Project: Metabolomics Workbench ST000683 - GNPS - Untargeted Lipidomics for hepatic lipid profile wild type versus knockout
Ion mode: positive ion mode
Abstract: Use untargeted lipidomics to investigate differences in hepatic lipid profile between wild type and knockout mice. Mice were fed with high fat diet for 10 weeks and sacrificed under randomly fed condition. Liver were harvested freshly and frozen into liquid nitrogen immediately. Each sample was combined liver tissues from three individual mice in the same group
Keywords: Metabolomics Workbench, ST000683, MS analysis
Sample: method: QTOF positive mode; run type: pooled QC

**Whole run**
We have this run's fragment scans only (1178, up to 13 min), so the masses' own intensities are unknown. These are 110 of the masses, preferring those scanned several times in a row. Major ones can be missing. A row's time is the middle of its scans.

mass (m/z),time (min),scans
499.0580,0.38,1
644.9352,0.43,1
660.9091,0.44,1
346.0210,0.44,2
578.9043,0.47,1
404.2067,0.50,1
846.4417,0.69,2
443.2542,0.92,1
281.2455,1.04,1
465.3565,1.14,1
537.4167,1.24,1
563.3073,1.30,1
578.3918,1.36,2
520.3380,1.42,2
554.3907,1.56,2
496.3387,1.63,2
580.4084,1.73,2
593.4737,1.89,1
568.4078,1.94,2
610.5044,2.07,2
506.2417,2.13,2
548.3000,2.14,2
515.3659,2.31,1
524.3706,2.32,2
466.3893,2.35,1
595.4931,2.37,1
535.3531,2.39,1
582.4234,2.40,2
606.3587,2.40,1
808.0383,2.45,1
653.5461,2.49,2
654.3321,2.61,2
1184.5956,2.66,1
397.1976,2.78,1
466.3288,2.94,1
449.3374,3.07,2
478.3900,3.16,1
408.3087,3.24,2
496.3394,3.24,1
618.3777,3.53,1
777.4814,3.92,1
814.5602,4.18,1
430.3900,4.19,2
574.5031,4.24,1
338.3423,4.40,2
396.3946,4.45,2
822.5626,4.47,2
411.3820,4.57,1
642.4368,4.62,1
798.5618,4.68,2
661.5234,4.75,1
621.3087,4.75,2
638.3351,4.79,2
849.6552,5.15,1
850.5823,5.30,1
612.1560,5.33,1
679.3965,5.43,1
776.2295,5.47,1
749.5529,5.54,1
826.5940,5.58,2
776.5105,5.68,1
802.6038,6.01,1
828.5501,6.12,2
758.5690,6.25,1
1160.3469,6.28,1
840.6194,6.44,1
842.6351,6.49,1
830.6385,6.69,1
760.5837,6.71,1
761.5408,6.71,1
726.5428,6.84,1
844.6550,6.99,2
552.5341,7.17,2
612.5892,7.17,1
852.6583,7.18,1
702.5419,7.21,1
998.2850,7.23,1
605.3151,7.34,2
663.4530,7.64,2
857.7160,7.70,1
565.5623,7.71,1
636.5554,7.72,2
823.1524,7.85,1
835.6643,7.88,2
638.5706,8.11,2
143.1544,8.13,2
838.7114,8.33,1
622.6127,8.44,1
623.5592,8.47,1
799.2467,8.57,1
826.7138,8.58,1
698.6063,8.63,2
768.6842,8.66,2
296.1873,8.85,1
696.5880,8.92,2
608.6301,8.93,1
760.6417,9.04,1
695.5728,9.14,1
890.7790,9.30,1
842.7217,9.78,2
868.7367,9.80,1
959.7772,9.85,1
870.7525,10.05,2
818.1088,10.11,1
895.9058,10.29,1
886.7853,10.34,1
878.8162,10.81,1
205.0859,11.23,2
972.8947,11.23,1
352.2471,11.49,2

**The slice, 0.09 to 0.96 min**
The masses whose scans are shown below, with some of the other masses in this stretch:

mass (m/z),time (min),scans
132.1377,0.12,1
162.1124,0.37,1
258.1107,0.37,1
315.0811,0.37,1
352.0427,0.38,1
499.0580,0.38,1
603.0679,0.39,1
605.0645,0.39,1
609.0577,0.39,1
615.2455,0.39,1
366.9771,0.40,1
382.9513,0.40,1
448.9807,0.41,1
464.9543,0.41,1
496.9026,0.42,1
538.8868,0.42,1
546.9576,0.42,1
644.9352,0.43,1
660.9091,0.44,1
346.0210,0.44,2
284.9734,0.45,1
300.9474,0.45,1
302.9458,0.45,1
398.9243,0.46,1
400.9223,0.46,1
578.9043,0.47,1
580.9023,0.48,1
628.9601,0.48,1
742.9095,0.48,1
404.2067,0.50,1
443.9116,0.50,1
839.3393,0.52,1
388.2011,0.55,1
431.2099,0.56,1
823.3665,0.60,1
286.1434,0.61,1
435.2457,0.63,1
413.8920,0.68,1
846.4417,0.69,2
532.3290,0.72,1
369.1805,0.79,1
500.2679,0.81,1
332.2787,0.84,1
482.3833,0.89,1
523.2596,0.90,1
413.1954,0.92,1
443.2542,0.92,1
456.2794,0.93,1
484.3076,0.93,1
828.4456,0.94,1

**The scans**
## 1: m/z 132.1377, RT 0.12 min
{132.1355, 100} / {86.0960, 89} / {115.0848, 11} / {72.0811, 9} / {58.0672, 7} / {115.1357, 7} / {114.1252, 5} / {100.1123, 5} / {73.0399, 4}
Losses from the precursor: C2H6O to 86.0960. Tentative formulas, best first: C7H18NO+ 0.84. Under C7H18NO+: assigned product ions: 100.1123 C6H14N+, 86.0960 C5H12N+, 72.0811 C4H10N+. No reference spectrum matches.

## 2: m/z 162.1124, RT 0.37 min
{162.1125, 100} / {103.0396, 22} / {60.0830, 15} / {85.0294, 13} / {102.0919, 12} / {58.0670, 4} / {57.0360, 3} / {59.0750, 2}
Ion formula C7H16NO3+; adduct and structure open. Estimated probability 1.00. Likely class: Organonitrogen compounds.
Assigned peaks:
85.0294 = C4H5O2+
102.0919 = C5H12NO+
103.0396 = C4H7O3+
162.1125 = C7H16NO3+ precursor

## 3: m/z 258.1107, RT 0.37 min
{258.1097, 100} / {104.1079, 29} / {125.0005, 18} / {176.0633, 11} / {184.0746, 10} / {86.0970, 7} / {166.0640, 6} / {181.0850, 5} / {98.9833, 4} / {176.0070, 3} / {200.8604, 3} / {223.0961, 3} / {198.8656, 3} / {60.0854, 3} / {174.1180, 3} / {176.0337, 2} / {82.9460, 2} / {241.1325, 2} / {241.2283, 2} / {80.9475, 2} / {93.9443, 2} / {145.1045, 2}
Ion formula C8H21NO6P+; adduct and structure open. Estimated probability 0.99. Likely class: Glycerophospholipids.
Assigned peaks:
86.0970 = C5H12N+
98.9833 = H4O4P+
104.1079 = C5H14NO+
125.0005 = C2H6O4P+
258.1097 = C8H21NO6P+ precursor

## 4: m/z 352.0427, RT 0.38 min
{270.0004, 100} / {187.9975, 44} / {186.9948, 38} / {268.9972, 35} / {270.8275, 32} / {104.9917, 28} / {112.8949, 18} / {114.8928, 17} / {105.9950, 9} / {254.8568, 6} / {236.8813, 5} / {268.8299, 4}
Likely Meloxicam, Cc1cnc(NC(=O)C2=C(O)c3ccccc3S(=O)(=O)N2C)s1 (C14H13N3O4S2, [M+H]+).

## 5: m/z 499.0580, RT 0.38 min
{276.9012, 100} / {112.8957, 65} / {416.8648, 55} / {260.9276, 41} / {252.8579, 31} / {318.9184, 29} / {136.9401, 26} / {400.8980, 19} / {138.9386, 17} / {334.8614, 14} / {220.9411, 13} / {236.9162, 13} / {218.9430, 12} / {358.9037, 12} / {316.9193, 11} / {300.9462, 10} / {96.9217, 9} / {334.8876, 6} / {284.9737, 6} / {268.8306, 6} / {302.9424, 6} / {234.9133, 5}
Reads as inorganic or metal-containing ion. Estimated probability 0.80.

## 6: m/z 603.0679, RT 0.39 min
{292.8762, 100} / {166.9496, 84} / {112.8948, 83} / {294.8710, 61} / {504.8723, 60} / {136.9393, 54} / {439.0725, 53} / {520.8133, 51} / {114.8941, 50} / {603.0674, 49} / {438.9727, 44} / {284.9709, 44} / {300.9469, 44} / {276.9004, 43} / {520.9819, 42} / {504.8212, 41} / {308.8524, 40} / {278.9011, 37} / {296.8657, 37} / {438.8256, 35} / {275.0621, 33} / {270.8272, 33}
Reads as inorganic or metal-containing ion. Estimated probability 0.65.

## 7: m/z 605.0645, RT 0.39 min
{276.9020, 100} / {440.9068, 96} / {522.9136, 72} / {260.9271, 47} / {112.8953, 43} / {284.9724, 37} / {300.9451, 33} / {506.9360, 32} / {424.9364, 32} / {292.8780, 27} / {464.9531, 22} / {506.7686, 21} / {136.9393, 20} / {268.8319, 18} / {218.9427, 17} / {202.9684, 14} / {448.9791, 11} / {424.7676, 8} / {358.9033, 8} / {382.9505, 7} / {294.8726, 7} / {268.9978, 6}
Reads as inorganic or metal-containing ion. Estimated probability 0.80.

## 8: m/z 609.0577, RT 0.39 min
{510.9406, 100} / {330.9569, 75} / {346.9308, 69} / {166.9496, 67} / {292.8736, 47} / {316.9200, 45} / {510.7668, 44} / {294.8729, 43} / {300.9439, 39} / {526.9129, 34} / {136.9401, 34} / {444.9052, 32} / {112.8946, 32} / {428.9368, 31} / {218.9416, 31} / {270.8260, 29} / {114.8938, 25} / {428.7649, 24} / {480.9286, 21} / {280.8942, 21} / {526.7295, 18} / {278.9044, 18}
Reads as inorganic or metal-containing ion. Estimated probability 0.80.

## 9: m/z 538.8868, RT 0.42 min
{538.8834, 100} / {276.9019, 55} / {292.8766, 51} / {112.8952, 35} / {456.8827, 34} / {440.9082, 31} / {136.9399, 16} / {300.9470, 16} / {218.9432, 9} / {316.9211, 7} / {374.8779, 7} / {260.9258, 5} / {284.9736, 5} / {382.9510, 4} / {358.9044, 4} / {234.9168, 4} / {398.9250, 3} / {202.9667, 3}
Reads as inorganic or metal-containing ion. Estimated probability 0.80.

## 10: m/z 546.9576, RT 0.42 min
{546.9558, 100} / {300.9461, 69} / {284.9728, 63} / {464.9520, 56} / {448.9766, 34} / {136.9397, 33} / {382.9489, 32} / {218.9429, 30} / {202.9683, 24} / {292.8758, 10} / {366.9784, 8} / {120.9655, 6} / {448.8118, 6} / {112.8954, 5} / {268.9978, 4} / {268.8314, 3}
Reads as inorganic or metal-containing ion. Estimated probability 0.80.

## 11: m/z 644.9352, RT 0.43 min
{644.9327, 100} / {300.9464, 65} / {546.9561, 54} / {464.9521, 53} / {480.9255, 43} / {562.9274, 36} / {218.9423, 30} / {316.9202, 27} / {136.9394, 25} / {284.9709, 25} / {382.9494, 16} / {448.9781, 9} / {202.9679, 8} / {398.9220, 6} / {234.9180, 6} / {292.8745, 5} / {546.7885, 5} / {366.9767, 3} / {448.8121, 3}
Reads as inorganic or metal-containing ion. Estimated probability 0.80.

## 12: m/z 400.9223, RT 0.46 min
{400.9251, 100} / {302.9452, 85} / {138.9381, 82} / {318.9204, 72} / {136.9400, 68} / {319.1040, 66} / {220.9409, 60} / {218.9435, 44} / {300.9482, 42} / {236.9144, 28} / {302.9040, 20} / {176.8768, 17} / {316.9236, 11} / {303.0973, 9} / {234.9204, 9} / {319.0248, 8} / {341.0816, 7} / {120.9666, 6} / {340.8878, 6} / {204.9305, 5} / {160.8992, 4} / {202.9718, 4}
Reads as inorganic or metal-containing ion. Estimated probability 0.80.

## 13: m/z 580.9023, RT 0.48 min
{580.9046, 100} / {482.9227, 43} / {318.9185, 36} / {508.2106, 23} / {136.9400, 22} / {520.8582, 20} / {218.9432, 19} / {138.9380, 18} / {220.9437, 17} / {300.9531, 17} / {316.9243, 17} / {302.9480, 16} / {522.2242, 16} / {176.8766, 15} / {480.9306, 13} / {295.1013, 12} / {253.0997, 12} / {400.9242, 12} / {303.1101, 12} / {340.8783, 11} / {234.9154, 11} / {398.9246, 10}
Reads as inorganic or metal-containing ion. Estimated probability 0.80.

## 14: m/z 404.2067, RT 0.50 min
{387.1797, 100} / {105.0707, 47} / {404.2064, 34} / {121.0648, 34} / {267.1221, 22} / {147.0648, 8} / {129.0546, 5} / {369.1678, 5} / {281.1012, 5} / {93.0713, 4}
Ion C22H30NO6+, likely [M+NH4]+ of C22H26O6; structure open. Estimated probability 0.99.
Assigned peaks:
105.0707 = C8H9+
121.0648 = C8H9O+
129.0546 = C6H9O3+
147.0648 = C6H11O4+
267.1221 = C14H19O5+
281.1012 = C14H17O6+
369.1678 = C22H25O5+
387.1797 = C22H27O6+
404.2064 = C22H30NO6+ precursor
Ranked candidates for C22H26O6 [M+NH4]+:
47% Cc1ccc(C2OC3COC(c4ccc(C)cc4)OC3C(C(O)CO)O2)cc1
6% Cc1cccc(C2OC3COC(c4cccc(C)c4)OC3C(C(O)CO)O2)c1
5% Cc1ccccc1C1OC2COC(c3ccccc3C)OC2C(C(O)CO)O1
4% Cc1ccc(C2OCC(C3OC(c4ccc(C)cc4)OC3C(O)CO)O2)cc1
38% something else

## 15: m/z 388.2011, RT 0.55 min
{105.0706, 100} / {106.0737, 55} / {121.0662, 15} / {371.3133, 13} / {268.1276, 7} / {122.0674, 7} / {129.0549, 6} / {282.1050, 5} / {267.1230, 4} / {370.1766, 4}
Small ions: 129.0549 C6H9O3+, 105.0706 C8H9+. Formula: undetermined. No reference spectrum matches.

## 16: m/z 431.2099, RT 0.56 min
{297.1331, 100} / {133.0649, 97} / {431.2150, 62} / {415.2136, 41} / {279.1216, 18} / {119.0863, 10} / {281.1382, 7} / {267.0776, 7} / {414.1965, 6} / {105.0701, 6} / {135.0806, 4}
Small ions: 119.0863 C9H11+, 105.0701 C8H9+. Tentative formulas, best first: C22H28FN4O4+ 0.10. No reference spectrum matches.

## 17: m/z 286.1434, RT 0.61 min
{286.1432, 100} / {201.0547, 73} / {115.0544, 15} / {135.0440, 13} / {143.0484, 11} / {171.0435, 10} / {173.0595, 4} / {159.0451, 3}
Putatively Piperine (C17H19NO3, [M+H]+): O=C(C=CC=Cc1ccc2c(c1)OCO2)N1CCCCC1.
Assigned peaks:
115.0544 = C9H7+
135.0440 = C8H7O2+
143.0484 = C10H7O+
171.0435 = C11H7O2+
173.0595 = C11H9O2+ from *C=CC=Cc1ccc2c(c1)OCO2
201.0547 = C12H9O3+ from *C(=O)C=CC=Cc1ccc2c(c1)OCO2
286.1432 = C17H20NO3+ precursor

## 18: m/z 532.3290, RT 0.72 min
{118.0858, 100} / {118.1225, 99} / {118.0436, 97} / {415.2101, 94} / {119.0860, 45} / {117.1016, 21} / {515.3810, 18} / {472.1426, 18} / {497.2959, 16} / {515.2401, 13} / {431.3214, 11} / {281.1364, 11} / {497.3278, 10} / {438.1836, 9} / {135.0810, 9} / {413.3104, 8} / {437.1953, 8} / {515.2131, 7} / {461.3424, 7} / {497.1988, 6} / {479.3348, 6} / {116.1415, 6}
Small ions: 135.0810 C9H11O+, 119.0860 C9H11+, 118.1225 C6H16NO+, 118.0858 C5H12NO2+, 117.1016 C5H13N2O+. Formula: undetermined. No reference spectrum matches.

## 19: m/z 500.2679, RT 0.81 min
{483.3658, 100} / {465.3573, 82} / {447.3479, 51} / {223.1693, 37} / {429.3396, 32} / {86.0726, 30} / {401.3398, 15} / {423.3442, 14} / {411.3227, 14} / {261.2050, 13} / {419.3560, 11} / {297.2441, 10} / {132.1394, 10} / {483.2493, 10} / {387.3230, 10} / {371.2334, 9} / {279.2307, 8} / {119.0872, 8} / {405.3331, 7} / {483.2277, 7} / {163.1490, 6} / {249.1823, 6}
Small ions: 163.1490 C12H19+. Formula: undetermined. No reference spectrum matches.

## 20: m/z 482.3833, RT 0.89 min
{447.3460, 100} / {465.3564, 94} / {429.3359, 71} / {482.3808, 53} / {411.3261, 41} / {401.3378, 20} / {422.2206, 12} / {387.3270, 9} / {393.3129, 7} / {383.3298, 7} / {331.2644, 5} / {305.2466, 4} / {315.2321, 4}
Ion C28H52NO5+, likely [M+NH4]+ of C28H48O5; structure open. Estimated probability 0.84.
Assigned peaks:
305.2466 = C20H33O2+
383.3298 = C27H43O+
387.3270 = C26H43O2+
393.3129 = C28H41O+
411.3261 = C28H43O2+
429.3359 = C28H45O3+
447.3460 = C28H47O4+
465.3564 = C28H49O5+
482.3808 = C28H52NO5+ precursor

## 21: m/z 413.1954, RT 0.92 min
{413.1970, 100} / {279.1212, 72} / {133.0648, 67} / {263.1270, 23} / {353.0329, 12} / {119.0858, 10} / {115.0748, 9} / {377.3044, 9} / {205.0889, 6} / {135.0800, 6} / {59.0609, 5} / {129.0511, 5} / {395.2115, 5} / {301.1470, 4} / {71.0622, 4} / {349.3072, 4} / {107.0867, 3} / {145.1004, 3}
Ion C24H29O6+, likely [M+H]+ of C24H28O6; structure open. A better scan would help confirm this. Estimated probability 0.81.
Assigned peaks:
115.0748 = C6H11O2+
119.0858 = C9H11+
133.0648 = C9H9O+
135.0800 = C9H11O+
145.1004 = C11H13+
263.1270 = C15H19O4+
279.1212 = C15H19O5+
413.1970 = C24H29O6+ precursor

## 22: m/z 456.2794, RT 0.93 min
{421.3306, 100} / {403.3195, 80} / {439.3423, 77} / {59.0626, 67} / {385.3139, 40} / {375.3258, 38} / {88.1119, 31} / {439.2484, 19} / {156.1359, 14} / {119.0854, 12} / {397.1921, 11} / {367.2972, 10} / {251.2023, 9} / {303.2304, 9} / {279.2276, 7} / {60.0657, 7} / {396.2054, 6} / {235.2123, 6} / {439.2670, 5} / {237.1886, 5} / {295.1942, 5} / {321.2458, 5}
Small ions: 119.0854 C9H11+, 88.1119 C5H14N+. Formula: undetermined. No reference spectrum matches.

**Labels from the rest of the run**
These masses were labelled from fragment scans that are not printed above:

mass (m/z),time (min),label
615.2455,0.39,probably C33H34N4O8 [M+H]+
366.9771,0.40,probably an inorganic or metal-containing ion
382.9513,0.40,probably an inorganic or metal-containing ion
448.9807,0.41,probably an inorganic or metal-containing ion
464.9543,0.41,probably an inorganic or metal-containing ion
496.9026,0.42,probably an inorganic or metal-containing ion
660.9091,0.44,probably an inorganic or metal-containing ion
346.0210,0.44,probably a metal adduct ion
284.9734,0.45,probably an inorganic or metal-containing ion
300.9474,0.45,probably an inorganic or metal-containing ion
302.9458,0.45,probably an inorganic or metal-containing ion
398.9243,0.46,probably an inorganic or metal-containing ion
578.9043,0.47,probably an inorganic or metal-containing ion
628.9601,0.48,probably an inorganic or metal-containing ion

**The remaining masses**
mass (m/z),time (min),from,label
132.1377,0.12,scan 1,unassigned
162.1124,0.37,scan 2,C7H16NO3+
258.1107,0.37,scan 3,C8H21NO6P+
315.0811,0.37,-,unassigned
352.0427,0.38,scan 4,"likely Meloxicam, C14H13N3O4S2 [M+H]+"
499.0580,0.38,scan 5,probably an inorganic or metal-containing ion
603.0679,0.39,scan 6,probably an inorganic or metal-containing ion
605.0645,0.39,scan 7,probably an inorganic or metal-containing ion
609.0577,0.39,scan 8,probably an inorganic or metal-containing ion
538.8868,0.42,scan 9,probably an inorganic or metal-containing ion
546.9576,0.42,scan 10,probably an inorganic or metal-containing ion
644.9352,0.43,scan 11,probably an inorganic or metal-containing ion
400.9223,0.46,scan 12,probably an inorganic or metal-containing ion
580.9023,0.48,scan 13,probably an inorganic or metal-containing ion
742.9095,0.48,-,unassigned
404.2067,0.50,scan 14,probably C22H26O6 [M+NH4]+
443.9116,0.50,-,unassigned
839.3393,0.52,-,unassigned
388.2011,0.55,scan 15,unassigned
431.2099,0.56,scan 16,unassigned
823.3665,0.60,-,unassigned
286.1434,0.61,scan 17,"putatively Piperine, C17H19NO3 [M+H]+"
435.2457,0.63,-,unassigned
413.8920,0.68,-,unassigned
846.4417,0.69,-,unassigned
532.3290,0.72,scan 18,unassigned
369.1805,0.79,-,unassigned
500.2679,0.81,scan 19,unassigned
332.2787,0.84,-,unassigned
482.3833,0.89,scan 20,probably C28H48O5 [M+NH4]+
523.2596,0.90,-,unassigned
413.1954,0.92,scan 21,probably C24H28O6 [M+H]+
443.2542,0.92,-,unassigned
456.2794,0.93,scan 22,unassigned
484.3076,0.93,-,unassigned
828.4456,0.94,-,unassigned